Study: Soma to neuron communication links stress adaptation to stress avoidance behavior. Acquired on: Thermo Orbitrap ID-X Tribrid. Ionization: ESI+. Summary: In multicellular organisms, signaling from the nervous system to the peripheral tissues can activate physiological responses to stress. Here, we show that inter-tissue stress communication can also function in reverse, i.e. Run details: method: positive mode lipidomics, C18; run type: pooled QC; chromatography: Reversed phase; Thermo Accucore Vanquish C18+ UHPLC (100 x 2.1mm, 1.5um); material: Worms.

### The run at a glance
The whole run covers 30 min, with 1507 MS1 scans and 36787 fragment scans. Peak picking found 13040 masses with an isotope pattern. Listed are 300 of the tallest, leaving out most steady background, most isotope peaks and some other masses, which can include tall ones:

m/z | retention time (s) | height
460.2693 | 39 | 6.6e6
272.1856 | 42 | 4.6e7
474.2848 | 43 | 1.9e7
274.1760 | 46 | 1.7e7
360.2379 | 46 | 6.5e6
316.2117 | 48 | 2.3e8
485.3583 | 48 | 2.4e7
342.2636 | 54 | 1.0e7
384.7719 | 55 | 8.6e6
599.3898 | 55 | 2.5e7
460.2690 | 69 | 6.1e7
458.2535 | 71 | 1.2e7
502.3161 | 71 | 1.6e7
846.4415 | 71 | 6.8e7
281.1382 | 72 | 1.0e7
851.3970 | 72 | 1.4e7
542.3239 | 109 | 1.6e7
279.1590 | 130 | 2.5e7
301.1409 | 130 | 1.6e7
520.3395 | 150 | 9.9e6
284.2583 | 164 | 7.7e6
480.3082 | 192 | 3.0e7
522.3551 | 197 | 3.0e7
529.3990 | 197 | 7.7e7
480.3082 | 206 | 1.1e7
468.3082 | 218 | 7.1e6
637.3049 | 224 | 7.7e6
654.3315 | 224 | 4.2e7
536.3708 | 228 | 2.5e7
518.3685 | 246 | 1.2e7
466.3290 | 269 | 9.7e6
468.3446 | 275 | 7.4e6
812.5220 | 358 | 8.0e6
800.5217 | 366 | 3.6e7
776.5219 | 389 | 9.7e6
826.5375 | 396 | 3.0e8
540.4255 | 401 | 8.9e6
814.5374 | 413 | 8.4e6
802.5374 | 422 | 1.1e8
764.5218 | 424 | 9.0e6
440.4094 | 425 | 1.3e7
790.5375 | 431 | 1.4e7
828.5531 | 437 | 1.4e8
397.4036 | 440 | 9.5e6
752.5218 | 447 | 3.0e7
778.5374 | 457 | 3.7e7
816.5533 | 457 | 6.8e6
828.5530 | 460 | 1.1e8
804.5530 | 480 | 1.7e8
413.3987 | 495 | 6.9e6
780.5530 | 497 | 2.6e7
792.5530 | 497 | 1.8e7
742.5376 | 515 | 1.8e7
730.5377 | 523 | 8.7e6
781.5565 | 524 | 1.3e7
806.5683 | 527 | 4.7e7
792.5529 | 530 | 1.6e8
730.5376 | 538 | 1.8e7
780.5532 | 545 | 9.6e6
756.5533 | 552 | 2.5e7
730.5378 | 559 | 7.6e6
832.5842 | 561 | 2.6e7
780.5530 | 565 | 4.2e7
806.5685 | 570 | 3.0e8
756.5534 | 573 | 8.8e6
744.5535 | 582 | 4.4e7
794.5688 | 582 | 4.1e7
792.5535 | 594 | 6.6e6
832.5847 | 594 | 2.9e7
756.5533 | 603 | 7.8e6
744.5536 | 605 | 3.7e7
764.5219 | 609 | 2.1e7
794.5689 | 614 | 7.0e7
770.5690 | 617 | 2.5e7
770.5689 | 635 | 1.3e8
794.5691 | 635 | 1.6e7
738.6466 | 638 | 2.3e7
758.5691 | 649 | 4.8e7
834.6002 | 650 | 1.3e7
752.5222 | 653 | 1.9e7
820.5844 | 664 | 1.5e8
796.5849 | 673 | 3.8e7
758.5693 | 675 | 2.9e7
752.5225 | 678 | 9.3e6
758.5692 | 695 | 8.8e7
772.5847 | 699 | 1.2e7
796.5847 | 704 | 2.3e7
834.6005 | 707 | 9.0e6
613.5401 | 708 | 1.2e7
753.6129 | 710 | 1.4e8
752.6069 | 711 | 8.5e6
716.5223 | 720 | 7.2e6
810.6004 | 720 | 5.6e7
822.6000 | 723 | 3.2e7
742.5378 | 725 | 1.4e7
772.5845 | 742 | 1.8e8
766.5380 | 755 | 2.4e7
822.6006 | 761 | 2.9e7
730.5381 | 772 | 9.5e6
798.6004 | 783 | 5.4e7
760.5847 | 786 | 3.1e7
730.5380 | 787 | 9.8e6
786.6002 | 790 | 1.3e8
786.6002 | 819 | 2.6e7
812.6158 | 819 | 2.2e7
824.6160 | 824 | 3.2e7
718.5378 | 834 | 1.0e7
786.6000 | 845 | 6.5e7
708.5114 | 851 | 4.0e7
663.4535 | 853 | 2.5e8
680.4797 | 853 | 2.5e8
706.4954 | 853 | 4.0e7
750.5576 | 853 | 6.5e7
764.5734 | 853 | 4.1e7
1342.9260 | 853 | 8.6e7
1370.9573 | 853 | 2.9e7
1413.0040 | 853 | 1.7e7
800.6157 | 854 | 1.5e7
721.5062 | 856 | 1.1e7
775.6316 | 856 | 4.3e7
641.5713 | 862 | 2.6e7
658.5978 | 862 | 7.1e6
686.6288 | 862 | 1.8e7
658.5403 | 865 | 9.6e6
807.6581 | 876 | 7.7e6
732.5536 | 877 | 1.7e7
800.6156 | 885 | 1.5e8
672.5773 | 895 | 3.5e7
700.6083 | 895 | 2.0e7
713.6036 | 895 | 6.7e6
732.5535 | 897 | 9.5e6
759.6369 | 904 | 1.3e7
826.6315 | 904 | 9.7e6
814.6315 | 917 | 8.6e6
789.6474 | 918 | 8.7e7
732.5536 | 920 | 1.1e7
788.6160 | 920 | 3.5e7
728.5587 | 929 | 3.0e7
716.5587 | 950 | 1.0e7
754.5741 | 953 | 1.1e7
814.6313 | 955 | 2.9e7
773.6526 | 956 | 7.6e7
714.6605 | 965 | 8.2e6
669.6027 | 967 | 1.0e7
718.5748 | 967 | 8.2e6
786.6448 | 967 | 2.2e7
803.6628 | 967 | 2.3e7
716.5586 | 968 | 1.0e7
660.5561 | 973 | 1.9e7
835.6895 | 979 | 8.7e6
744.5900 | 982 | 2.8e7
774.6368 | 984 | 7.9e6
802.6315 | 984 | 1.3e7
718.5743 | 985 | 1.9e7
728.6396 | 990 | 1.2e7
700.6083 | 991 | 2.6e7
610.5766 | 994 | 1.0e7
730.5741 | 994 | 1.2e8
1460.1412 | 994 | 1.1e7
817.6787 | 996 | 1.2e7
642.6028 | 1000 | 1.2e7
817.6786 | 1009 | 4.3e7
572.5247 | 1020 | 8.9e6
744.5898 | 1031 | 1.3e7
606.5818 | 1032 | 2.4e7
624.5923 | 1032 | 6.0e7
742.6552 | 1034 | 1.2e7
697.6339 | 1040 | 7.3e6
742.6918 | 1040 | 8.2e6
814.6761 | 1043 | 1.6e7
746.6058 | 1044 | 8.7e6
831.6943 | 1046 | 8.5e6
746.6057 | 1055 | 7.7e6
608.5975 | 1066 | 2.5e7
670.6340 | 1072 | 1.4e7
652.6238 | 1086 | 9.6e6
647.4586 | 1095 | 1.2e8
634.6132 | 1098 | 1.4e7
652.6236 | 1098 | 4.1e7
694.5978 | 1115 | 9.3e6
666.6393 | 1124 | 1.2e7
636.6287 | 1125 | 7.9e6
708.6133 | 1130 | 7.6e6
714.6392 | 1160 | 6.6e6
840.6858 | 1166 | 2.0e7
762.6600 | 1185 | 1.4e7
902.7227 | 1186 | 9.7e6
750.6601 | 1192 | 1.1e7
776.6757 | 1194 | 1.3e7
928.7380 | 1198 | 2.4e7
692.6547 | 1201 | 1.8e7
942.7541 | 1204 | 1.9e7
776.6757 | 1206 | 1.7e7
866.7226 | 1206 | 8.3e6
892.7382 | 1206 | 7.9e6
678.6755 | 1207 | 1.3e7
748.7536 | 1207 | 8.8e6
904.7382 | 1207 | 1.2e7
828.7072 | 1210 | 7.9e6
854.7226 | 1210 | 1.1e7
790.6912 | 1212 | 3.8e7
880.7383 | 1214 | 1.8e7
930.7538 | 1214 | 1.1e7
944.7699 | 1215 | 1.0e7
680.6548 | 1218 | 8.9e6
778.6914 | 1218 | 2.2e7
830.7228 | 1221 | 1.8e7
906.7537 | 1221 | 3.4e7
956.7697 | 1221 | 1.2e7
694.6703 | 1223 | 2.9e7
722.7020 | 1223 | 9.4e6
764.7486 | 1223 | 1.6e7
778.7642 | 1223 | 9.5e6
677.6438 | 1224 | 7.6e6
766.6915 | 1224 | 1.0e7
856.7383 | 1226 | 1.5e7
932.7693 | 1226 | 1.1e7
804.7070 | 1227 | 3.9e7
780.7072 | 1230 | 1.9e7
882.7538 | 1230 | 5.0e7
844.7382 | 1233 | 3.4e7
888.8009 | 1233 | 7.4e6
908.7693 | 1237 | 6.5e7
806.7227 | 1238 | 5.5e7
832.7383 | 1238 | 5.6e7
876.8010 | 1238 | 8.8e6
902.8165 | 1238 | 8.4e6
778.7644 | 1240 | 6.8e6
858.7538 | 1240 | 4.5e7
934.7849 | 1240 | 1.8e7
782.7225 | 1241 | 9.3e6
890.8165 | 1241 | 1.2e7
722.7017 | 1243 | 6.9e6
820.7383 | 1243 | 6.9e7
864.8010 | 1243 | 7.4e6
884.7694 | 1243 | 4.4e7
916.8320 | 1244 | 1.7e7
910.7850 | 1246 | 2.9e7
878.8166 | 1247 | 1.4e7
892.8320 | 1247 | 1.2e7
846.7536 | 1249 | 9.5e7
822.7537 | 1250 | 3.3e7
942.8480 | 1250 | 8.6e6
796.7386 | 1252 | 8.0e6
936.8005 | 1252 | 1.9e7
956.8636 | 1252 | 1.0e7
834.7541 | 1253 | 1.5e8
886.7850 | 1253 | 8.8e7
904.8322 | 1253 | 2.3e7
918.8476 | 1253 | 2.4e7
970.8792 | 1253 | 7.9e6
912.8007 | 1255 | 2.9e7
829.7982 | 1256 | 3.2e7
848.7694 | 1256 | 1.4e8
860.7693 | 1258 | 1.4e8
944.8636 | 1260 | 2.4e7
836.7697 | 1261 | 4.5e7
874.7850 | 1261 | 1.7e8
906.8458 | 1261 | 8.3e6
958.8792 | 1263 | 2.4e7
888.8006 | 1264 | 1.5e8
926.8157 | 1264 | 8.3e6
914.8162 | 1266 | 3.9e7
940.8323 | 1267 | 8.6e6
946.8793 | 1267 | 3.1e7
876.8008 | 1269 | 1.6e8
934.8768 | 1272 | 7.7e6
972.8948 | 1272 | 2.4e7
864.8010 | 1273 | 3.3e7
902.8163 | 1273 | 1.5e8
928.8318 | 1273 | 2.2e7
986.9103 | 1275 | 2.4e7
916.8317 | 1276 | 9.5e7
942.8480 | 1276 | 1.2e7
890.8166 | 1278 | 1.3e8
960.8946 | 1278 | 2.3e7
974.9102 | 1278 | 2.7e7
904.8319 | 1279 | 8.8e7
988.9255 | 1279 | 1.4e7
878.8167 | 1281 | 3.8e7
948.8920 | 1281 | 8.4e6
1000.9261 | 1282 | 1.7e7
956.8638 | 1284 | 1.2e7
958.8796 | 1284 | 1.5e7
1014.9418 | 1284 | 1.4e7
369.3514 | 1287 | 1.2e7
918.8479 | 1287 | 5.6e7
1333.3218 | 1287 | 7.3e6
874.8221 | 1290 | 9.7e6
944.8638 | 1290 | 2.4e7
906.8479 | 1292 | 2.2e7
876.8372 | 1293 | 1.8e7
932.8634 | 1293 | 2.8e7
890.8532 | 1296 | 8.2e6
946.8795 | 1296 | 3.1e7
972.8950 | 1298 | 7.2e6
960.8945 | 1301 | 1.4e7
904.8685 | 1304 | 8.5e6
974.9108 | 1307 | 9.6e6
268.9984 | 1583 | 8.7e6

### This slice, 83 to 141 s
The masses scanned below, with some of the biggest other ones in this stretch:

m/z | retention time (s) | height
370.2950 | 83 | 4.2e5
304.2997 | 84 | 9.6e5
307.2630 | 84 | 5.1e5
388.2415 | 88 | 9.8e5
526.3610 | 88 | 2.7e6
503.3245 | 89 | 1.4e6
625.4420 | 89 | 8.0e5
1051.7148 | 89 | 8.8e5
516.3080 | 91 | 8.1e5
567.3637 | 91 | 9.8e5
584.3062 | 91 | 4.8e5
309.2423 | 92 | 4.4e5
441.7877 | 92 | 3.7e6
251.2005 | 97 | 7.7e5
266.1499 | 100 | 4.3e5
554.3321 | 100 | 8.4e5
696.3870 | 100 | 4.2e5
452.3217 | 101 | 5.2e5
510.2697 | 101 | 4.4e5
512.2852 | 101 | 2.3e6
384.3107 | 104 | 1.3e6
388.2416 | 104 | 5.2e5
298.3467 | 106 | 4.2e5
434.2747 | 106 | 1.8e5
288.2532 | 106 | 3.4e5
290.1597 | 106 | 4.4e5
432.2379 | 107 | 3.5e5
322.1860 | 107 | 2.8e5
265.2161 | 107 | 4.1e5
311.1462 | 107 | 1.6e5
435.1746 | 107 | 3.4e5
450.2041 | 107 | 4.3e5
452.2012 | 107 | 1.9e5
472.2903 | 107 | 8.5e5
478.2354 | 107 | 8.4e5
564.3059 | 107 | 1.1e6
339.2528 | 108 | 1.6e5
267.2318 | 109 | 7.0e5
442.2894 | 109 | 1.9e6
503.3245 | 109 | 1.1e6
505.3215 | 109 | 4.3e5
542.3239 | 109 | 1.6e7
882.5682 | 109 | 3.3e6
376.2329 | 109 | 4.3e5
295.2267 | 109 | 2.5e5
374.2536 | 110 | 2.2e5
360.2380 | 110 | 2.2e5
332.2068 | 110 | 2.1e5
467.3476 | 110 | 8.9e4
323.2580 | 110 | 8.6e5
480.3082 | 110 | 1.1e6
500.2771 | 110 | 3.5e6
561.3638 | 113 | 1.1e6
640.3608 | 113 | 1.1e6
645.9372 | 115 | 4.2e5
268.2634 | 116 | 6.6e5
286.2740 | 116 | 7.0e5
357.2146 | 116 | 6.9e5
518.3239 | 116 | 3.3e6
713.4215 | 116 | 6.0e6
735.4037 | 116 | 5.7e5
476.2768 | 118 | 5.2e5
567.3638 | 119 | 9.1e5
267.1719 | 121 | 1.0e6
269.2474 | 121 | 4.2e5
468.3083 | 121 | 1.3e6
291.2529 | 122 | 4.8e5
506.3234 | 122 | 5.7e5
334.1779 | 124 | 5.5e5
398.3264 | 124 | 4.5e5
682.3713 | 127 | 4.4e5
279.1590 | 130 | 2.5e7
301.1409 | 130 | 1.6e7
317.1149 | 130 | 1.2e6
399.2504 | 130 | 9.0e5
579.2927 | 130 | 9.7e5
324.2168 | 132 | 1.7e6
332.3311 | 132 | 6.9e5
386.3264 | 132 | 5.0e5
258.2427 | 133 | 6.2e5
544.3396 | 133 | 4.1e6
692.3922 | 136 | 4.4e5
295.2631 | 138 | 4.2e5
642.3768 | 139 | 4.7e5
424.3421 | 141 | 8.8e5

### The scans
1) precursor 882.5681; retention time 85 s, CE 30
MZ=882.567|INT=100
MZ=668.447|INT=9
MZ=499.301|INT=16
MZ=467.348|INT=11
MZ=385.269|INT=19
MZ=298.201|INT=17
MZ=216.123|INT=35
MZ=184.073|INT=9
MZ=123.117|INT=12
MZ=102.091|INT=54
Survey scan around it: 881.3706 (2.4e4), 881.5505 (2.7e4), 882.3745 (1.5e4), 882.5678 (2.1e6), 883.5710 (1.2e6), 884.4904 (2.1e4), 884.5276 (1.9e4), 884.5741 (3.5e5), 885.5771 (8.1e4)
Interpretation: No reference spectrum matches. No formula scored well. By mass alone: 123.117 C9H15+, 102.091 C5H12NO+.

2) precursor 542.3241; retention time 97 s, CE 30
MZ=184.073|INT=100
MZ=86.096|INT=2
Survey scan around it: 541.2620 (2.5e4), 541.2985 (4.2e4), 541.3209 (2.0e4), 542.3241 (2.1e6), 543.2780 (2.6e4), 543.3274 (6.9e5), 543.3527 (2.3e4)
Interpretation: Composition C28H49NO7P+; not identified further. Class: Glycerophospholipids.
Peak assignments: 184.073 C5H15NO4P+

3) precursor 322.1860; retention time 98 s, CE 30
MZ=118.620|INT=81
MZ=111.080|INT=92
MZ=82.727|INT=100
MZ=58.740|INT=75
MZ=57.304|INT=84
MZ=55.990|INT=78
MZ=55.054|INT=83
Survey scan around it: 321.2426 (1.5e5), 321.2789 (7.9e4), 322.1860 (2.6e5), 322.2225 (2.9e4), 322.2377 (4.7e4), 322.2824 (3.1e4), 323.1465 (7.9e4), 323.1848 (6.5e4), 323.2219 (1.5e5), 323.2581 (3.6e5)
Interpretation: Ion formula probably C14H28NO7+. Another ion of the same compound would help confirm this. Much of the strong signal is not assigned to this ion.

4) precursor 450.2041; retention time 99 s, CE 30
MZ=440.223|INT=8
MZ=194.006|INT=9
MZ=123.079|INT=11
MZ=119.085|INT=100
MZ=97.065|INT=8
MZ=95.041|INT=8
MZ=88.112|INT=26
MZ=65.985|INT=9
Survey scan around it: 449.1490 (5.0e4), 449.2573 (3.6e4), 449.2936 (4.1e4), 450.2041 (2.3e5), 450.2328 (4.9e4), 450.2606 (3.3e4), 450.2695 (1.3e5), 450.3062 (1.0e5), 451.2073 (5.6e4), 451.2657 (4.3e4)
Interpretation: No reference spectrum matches. No formula scored well. By mass alone: 119.085 C9H11+, 97.065 C6H9O+, 88.112 C5H14N+. The spectrum may be mixed.

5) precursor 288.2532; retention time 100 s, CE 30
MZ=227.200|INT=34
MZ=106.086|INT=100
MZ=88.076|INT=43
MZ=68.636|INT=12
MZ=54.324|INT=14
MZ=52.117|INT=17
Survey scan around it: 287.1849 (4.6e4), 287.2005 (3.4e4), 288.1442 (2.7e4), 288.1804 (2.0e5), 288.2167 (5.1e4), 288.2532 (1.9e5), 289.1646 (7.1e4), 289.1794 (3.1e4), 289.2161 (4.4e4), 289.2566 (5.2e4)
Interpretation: Lauryl diethanolamide, CCCCCCCCCCCC(=O)N(CCO)CCO or a close isomer (C16H33NO3, [M+H]+). The spectrum may be mixed.
Candidates for C16H33NO3 [M+H]+, with the chance of each: Lauryl diethanolamide, CCCCCCCCCCCC(=O)N(CCO)CCO, p=16%; other, p=84%
Peak assignments: 88.076 C4H10NO+; 106.086 C4H12NO2+; 227.200 C14H27O2+ loss of C2H7NO

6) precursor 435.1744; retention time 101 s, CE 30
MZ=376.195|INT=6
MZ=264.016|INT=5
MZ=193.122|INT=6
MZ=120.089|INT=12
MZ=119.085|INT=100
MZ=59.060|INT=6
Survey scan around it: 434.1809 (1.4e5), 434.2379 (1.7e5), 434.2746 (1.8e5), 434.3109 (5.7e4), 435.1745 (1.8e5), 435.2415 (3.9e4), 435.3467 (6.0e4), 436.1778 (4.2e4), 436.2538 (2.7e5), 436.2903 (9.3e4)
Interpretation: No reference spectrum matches. No formula scored well. By mass alone: 119.085 C9H11+, 59.060 C2H7N2+.

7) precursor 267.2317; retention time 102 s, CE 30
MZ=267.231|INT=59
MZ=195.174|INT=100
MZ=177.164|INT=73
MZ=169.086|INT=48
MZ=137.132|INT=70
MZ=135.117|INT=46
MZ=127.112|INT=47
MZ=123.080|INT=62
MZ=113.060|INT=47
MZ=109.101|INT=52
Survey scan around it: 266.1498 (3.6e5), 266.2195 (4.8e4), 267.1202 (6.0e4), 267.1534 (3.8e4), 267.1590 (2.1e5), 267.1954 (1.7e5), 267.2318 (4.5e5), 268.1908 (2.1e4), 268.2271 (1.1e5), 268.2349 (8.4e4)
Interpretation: Ion C17H31O2+, likely [M+H]+ of C17H30O2; structure open.
Candidates for C17H30O2 [M+H]+, with the chance of each: 13-hydroxy-5,9,13-trimethyltetradeca-4,6-dien-3-one, CCC(=O)C=C(C)C=CCC(C)CCCC(C)(C)O, p=32%; Hydroprene, CCOC(=O)C=C(C)C=CCC(C)CCCC(C)C, p=6%; other, p=62%
Peak assignments: 109.101 C8H13+; 113.060 C6H9O2+; 123.080 C8H11O+; 127.112 C8H15O+; 135.117 C10H15+; 137.132 C10H17+; 177.164 C13H21+ loss of C4H10O2; 195.174 C13H23O+ loss of C4H8O; 267.231 C17H31O2+ (precursor)

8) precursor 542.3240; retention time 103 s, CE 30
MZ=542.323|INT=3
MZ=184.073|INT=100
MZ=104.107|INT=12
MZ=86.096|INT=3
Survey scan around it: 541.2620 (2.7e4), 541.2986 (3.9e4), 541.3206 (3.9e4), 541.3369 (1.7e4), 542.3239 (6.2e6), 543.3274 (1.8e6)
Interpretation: Fragments are those of a lysophosphatidylcholine. Mass fits LPC 20:5, C28H48NO7P, as [M+H]+. The chain is known only by its carbons and double bonds.
Peak assignments: 104.107 C5H14NO+; 184.073 C5H15NO4P+; 542.323 C28H49NO7P+ (precursor)

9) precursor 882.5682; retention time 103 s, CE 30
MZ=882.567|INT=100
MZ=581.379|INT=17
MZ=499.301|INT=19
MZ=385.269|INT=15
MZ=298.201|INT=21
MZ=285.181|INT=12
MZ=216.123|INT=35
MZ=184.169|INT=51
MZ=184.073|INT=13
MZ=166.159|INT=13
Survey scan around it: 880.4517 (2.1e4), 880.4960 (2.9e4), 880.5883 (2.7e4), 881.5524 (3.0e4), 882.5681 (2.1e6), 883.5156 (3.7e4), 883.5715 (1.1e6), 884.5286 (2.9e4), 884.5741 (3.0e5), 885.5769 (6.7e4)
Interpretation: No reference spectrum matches. No formula scored well. By mass alone: 166.159 C11H20N+.

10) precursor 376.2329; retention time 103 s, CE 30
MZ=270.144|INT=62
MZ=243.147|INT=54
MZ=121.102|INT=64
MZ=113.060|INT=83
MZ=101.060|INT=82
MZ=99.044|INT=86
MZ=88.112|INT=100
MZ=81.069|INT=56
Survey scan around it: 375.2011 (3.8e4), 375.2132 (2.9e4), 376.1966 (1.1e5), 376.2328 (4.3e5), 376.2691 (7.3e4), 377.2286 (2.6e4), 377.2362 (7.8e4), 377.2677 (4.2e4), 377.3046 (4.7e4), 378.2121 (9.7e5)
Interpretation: Ion formula probably C18H34NO7+. This scan alone may not settle the call.
Peak assignments: 81.069 C6H9+; 88.112 C5H14N+; 99.044 C5H7O2+; 101.060 C5H9O2+; 113.060 C6H9O2+; 121.102 C9H13+

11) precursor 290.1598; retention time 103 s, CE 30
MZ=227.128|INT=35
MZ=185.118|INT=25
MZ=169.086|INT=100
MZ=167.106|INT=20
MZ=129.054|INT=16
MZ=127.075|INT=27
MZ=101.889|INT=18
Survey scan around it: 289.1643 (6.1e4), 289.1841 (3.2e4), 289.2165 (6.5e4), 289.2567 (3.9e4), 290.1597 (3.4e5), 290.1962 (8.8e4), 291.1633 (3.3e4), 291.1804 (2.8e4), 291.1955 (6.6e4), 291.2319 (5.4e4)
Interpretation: Ion C13H24NO6+, likely [M+NH4]+ of C13H20O6; structure open.
Peak assignments: 127.075 C7H11O2+; 129.054 C6H9O3+; 167.106 C10H15O2+; 169.086 C9H13O3+; 227.128 C12H19O4+ loss of CH5NO2

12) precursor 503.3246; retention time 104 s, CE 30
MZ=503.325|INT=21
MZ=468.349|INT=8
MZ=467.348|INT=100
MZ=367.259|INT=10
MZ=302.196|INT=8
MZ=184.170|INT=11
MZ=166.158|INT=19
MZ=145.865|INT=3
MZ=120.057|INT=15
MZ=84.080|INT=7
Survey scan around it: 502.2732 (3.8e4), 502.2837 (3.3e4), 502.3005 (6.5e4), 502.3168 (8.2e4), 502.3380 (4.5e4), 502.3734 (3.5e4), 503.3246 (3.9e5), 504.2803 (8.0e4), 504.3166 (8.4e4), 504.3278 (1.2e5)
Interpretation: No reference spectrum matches. Tentative formulas, best first: C26H48ClN2O5+ 0.16. Mass differences fit HCl to 467.348. By mass alone: 166.158 C11H20N+, 84.080 C5H10N+.

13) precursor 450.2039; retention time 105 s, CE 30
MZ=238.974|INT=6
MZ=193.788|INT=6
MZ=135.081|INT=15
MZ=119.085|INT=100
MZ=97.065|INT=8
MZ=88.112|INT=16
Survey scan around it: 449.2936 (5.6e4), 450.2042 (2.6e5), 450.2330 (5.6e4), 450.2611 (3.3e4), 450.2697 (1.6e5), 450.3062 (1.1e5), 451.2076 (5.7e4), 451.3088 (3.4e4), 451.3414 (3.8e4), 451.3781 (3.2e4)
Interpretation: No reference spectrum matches. Tentative formulas, best first: C23H33NO6P+ 0.55; C24H33ClNO5+ 0.15. Assuming C23H33NO6P+: assigned product ions: 135.081 C9H11O+, 119.085 C9H11+, 97.065 C6H9O+, 88.112 C5H14N+. The spectrum may be mixed.

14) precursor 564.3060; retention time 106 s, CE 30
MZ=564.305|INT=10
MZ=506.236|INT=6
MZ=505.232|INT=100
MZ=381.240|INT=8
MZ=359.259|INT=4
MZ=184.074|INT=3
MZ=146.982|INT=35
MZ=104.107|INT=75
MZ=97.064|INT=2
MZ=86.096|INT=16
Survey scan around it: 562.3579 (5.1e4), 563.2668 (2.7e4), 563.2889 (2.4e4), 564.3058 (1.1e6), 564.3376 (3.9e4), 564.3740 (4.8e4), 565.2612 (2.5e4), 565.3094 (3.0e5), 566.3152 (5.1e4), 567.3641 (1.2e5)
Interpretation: Comes out with scan 8, and together they fit one molecule, C28H48NO7P, as [M+H]+ there and [M+Na]+ here. Likely the lipid LPC 20:5 (C28H48NO7P, [M+Na]+).
Peak assignments: 86.096 C5H12N+; 104.107 C5H14NO+; 146.982 C2H5NaO4P+; 505.232 C25H39NaO7P+ loss of C3H9N; 564.305 C28H48NNaO7P+ (precursor)

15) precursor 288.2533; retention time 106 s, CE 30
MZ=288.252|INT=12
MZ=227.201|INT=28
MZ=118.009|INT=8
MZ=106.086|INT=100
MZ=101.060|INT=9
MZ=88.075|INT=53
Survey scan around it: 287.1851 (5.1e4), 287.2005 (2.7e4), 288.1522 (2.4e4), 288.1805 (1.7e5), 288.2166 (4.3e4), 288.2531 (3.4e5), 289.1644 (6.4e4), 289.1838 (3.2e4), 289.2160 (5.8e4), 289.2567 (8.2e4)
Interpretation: Lauryl diethanolamide, CCCCCCCCCCCC(=O)N(CCO)CCO or a close isomer (C16H33NO3, [M+H]+). Class: Fatty Acyls.
Candidates for C16H33NO3 [M+H]+, with the chance of each: Lauryl diethanolamide, CCCCCCCCCCCC(=O)N(CCO)CCO, p=16%; other, p=84%
Peak assignments: 88.075 C4H10NO+; 101.060 C5H9O2+; 106.086 C4H12NO2+; 288.252 C16H34NO3+ (precursor)

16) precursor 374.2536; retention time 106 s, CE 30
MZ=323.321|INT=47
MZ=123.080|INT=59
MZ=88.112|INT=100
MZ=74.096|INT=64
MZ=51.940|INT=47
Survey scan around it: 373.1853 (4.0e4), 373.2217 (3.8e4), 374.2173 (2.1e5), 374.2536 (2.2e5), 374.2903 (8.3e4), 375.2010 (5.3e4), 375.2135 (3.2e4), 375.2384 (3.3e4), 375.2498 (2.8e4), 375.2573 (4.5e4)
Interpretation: Composition C19H36NO6+; not identified further.
Peak assignments: 74.096 C4H12N+; 88.112 C5H14N+; 123.080 C8H11O+

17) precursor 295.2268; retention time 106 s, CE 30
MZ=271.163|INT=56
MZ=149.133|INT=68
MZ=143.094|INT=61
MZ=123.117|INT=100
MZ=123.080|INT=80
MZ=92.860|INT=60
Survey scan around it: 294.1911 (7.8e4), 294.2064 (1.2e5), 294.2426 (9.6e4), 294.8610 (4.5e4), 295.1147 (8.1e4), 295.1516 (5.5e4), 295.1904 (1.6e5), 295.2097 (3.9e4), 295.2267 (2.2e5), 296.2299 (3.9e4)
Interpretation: Ion formula probably C18H31O3+. The spectrum may be mixed.
Peak assignments: 123.080 C8H11O+; 123.117 C9H15+; 149.133 C11H17+

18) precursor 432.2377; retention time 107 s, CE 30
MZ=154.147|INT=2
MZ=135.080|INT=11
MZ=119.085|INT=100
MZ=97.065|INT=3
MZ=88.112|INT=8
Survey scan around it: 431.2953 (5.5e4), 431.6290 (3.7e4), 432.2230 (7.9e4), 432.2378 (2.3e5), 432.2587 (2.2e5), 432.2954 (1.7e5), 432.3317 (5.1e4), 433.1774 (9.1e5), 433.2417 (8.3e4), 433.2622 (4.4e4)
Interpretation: Ion formula probably C24H34NO6+. The spectrum may be mixed.
Peak assignments: 88.112 C5H14N+; 119.085 C9H11+; 135.080 C9H11O+

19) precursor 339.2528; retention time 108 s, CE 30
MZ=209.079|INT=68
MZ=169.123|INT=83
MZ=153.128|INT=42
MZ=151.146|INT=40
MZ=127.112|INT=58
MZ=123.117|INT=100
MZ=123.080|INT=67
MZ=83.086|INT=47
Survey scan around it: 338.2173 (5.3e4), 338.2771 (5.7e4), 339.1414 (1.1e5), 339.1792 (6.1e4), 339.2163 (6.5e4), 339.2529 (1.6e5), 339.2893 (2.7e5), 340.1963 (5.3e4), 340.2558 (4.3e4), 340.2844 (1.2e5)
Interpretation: Composition C20H35O4+; not identified further.
Candidates for C20H34O4 [M+H]+, with the chance of each: 3-(3,7-dimethyloct-6-enoyloxy)-3,7-dimethyloct-6-enoic acid, CC(C)=CCCC(C)CC(=O)OC(C)(CCC=C(C)C)CC(=O)O, p=6%; dec-9-enoyl dec-9-eneperoxoate, C=CCCCCCCCC(=O)OOC(=O)CCCCCCCC=C, p=4%; CC(C)=CCCC(C)CC(=O)OCCC(C)CCC=C(C)C(=O)O (in silico), p=3%; other, p=87%
Peak assignments: 83.086 C6H11+; 123.080 C8H11O+; 123.117 C9H15+; 127.112 C8H15O+; 153.128 C10H17O+; 169.123 C10H17O2+

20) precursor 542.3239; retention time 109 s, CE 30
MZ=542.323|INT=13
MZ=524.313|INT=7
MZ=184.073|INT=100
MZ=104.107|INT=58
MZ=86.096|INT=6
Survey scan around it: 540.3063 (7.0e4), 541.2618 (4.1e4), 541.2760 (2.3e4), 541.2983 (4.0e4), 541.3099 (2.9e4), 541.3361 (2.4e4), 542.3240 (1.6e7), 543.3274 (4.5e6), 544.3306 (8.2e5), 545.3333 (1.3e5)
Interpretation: LPC 20:5, C28H48NO7P, [M+H]+; lysophosphatidylcholine by its class-specific fragments.
Peak assignments: 86.096 C5H12N+; 104.107 C5H14NO+; 184.073 C5H15NO4P+; 524.313 C28H47NO6P+ loss of H2O; 542.323 C28H49NO7P+ (precursor)

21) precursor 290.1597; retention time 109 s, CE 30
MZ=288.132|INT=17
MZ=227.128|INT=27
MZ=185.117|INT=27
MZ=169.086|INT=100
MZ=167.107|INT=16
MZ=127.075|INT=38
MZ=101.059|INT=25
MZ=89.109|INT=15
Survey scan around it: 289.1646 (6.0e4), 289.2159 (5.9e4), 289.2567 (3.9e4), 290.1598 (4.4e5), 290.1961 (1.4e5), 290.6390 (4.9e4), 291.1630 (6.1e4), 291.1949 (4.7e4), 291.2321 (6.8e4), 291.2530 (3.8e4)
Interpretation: Ion C13H24NO6+, likely [M+NH4]+ of C13H20O6; structure open.
Peak assignments: 101.059 C5H9O2+; 127.075 C7H11O2+; 167.107 C10H15O2+; 169.086 C9H13O3+; 185.117 C10H17O3+; 227.128 C12H19O4+ loss of CH5NO2

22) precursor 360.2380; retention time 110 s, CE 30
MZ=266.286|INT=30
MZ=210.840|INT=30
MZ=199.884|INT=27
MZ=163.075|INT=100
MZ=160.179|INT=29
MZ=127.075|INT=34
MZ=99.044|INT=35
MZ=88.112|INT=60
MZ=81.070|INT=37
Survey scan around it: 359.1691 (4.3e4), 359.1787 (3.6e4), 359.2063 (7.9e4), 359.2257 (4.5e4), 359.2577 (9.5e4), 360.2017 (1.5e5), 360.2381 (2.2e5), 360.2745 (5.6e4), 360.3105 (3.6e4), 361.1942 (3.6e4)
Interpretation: Ion formula probably C18H34NO6+. The spectrum may be mixed.
Peak assignments: 81.070 C6H9+; 88.112 C5H14N+; 99.044 C5H7O2+; 127.075 C7H11O2+; 163.075 C10H11O2+

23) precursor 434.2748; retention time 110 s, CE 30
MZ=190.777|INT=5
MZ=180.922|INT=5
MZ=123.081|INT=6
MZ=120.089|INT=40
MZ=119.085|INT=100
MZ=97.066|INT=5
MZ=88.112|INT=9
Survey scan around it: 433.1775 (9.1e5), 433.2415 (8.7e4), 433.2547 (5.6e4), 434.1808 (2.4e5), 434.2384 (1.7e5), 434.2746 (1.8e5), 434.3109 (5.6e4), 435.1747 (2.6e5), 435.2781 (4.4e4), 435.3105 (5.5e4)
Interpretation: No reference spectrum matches. No formula scored well. By mass alone: 119.085 C9H11+, 88.112 C5H14N+. The spectrum may be mixed.

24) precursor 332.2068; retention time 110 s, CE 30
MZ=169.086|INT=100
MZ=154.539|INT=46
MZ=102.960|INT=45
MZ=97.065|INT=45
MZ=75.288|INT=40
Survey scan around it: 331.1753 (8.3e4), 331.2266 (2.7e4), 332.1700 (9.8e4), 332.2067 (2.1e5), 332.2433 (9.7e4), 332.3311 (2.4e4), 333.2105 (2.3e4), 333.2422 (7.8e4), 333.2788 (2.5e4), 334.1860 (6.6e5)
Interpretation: Ion formula probably C16H30NO6+. This scan alone may not settle the call. The spectrum may be mixed.
Peak assignments: 97.065 C6H9O+; 169.086 C9H13O3+

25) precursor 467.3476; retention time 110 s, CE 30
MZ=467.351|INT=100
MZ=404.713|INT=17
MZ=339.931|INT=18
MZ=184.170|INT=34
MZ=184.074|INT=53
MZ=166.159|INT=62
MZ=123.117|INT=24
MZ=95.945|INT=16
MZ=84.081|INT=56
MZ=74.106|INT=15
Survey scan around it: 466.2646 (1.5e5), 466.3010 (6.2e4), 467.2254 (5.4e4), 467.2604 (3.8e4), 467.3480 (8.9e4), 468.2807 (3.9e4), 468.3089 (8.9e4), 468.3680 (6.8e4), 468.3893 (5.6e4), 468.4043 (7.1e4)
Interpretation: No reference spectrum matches. No formula scored well. By mass alone: 166.159 C11H20N+, 123.117 C9H15+, 84.081 C5H10N+. Possible markers: 84.081 (lysine or pipecolate immonium). The spectrum may be mixed.

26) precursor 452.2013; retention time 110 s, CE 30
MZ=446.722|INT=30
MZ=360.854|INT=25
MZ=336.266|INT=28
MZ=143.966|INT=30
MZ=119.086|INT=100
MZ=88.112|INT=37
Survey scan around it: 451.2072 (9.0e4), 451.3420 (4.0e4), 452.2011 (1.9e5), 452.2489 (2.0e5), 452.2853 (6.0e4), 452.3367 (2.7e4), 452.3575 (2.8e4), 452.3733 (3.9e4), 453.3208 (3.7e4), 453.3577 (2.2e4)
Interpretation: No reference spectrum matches. No formula scored well. By mass alone: 119.086 C9H11+, 88.112 C5H14N+. The spectrum may be mixed.

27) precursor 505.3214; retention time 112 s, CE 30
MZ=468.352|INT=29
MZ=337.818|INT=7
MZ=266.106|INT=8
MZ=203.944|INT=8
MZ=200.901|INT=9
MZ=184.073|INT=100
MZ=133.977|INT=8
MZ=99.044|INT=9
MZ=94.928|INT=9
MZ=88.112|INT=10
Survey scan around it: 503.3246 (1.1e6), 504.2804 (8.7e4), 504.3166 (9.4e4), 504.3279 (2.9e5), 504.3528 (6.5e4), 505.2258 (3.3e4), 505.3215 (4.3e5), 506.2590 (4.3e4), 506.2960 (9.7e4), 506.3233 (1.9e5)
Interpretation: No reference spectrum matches. No formula scored well. By mass alone: 99.044 C5H7O2+, 88.112 C5H14N+.

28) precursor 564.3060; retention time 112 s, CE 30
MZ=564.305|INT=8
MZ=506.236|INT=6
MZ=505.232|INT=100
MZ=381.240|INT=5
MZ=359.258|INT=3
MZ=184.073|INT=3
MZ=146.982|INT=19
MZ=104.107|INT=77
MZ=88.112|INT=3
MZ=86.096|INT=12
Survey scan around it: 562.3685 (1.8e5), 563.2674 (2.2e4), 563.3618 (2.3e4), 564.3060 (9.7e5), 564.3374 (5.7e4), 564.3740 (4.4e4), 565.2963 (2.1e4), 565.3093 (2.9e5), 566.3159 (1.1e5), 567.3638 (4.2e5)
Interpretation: Appears at about the same time as scan 8, and the two masses fit one molecule, C28H48NO7P, as [M+H]+ there and [M+Na]+ here. Likely the lipid LPC 20:5 (C28H48NO7P, [M+Na]+).
Peak assignments: 86.096 C5H12N+; 104.107 C5H14NO+; 146.982 C2H5NaO4P+; 505.232 C25H39NaO7P+ loss of C3H9N; 564.305 C28H48NNaO7P+ (precursor)

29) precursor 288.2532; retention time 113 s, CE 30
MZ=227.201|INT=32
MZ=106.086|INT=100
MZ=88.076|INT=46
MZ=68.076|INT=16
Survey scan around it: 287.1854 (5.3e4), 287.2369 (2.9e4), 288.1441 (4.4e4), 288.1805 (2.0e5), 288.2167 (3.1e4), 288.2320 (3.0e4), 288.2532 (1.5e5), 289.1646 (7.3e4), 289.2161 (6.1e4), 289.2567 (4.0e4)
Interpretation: Lauryl diethanolamide, CCCCCCCCCCCC(=O)N(CCO)CCO or a close isomer (C16H33NO3, [M+H]+). Class: Fatty Acyls.
Candidates for C16H33NO3 [M+H]+, with the chance of each: Lauryl diethanolamide, CCCCCCCCCCCC(=O)N(CCO)CCO, p=16%; other, p=84%
Peak assignments: 88.076 C4H10NO+; 106.086 C4H12NO2+; 227.201 C14H27O2+ loss of C2H7NO

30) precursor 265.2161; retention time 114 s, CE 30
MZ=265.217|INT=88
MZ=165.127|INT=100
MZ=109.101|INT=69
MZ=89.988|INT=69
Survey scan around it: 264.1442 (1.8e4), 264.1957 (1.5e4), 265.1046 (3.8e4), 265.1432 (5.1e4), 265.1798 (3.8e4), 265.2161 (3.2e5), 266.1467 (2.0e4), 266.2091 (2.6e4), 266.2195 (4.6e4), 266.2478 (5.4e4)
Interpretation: Composition C17H29O2+; not identified further.
Peak assignments: 109.101 C8H13+; 165.127 C11H17O+; 265.217 C17H29O2+ (precursor)

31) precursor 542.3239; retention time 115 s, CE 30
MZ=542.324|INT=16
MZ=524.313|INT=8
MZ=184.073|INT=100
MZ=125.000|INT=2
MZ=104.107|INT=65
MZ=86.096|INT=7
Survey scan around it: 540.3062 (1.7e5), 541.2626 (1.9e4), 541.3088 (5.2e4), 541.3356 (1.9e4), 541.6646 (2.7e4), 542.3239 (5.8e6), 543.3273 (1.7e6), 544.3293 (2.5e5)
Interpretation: Level 3: LPC 20:5 | C28H48NO7P | [M+H]+.
Peak assignments: 86.096 C5H12N+; 104.107 C5H14NO+; 184.073 C5H15NO4P+; 524.313 C28H47NO6P+ loss of H2O; 542.324 C28H49NO7P+ (precursor)

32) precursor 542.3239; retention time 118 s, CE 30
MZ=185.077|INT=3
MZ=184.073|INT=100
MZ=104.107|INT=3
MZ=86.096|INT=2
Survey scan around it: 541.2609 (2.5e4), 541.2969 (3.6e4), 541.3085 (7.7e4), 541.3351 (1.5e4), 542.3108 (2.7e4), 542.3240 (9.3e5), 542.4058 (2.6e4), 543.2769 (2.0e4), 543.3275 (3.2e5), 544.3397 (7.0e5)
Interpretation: LPC 20:5, C28H48NO7P, [M+H]+; lysophosphatidylcholine by its class-specific fragments. Double-bond position and branching are not determined.
Peak assignments: 184.073 C5H15NO4P+

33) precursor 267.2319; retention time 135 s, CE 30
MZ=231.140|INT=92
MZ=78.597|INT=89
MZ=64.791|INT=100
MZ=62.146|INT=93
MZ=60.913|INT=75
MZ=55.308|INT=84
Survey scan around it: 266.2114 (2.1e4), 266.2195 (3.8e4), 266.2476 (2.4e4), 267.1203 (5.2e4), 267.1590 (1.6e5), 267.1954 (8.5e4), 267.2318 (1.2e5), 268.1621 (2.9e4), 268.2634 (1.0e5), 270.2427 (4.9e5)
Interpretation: Ion formula probably C17H31O2+. This scan alone may not settle the call. Much of the strong signal is not assigned to this ion. The spectrum may be mixed.

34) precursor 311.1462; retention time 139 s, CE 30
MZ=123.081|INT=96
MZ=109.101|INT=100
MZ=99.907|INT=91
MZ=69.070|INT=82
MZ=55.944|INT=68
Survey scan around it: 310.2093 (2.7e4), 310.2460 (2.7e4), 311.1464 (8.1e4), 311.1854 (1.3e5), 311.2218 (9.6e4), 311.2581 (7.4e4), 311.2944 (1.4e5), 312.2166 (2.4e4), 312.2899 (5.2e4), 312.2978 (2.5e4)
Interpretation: Composition C14H24NaO6+; not identified further. Another ion of the same compound would help confirm this.
Peak assignments: 69.070 C5H9+; 109.101 C8H13+; 123.081 C8H11O+

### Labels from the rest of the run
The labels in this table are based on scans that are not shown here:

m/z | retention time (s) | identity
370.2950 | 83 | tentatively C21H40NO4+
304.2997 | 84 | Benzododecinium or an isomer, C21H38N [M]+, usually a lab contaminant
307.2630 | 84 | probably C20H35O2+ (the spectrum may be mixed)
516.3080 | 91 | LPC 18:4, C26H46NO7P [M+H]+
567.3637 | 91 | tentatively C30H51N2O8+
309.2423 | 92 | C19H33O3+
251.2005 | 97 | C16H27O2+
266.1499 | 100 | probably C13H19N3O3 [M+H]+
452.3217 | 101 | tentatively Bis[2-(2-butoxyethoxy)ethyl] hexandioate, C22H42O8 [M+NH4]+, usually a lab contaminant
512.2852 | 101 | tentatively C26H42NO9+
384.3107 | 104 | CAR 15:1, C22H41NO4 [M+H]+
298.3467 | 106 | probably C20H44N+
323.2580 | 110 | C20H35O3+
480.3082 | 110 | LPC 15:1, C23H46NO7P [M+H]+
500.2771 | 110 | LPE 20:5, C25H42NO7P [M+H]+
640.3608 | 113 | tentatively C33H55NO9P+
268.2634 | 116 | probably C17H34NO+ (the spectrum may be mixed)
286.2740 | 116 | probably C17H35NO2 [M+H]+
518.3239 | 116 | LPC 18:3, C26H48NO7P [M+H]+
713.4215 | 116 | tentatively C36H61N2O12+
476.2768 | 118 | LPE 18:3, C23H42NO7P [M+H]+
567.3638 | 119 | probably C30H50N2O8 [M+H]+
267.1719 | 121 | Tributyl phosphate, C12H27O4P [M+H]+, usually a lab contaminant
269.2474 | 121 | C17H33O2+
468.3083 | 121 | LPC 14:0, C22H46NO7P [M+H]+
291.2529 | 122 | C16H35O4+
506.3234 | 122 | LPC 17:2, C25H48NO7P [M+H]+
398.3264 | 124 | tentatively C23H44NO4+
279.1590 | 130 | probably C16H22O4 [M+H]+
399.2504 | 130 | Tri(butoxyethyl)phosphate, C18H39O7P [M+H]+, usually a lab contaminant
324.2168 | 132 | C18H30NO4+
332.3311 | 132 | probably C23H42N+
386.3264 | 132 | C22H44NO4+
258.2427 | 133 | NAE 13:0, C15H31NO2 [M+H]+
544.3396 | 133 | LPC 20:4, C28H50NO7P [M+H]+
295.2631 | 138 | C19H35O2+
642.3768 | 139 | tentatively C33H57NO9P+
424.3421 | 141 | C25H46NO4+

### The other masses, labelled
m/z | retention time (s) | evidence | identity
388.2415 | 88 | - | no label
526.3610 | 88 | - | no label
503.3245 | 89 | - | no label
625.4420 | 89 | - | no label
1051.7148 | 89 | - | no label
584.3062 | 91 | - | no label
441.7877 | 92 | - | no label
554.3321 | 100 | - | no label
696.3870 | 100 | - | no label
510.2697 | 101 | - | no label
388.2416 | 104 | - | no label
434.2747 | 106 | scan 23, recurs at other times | no label (perhaps background, or a peak's tail)
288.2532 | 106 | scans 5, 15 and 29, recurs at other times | Lauryl diethanolamide or an isomer, C16H33NO3 [M+H]+ (the spectrum may be mixed), usually a lab contaminant (perhaps background, or a peak's tail)
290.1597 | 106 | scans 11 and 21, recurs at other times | probably C13H20O6 [M+NH4]+ (perhaps background, or a peak's tail)
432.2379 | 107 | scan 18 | tentatively C24H34NO6+ (the spectrum may be mixed)
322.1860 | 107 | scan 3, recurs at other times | tentatively C14H28NO7+ (the spectrum may be mixed) (perhaps background, or a peak's tail)
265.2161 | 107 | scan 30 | C17H29O2+
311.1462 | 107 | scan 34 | probably C14H24NaO6+
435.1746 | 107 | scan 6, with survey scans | probably an isotope peak of 433.1774
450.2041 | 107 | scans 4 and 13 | no label
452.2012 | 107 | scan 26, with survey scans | probably an isotope peak of 450.2041
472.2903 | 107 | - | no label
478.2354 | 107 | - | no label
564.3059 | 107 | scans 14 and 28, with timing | probably [M+Na]+ of the molecule that gives 542.3239 (LPC 20:5)
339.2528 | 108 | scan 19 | C20H35O4+
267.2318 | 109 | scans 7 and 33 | probably C17H30O2 [M+H]+
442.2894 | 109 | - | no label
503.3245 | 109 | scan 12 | no label
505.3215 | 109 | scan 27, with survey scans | probably an isotope peak of 503.3245
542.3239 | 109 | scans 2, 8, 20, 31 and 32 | LPC 20:5, C28H48NO7P [M+H]+
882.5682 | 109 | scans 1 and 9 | no label
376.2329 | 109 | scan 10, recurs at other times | tentatively C18H34NO7+ (perhaps background, or a peak's tail)
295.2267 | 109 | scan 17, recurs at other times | tentatively C18H31O3+ (the spectrum may be mixed) (perhaps background, or a peak's tail)
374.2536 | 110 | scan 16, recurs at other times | C19H36NO6+ (perhaps background, or a peak's tail)
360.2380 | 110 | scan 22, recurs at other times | tentatively C18H34NO6+ (the spectrum may be mixed) (perhaps background, or a peak's tail)
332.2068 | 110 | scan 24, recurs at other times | tentatively C16H30NO6+ (the spectrum may be mixed) (perhaps background, or a peak's tail)
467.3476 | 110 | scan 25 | no label
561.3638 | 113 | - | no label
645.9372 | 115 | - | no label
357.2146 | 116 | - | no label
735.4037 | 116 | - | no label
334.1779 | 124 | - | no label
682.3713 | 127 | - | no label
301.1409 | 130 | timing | probably [M+Na]+ of the molecule that gives 279.1590 (C16H22O4)
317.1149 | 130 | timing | probably [M+K]+ of the molecule that gives 279.1590 (C16H22O4)
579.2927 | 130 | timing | probably [2M+Na]+ of the molecule that gives 279.1590 (C16H22O4)
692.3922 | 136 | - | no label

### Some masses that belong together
- At 109 s, 2 masses probably come from one molecule, LPC 20:5 (C28H48NO7P): 542.3239 [M+H]+ and 564.3059 [M+Na]+.
- At 130 s, 4 masses probably come from one molecule, C16H22O4: 279.1590 [M+H]+, 301.1409 [M+Na]+, 317.1149 [M+K]+ and 579.2927 [2M+Na]+.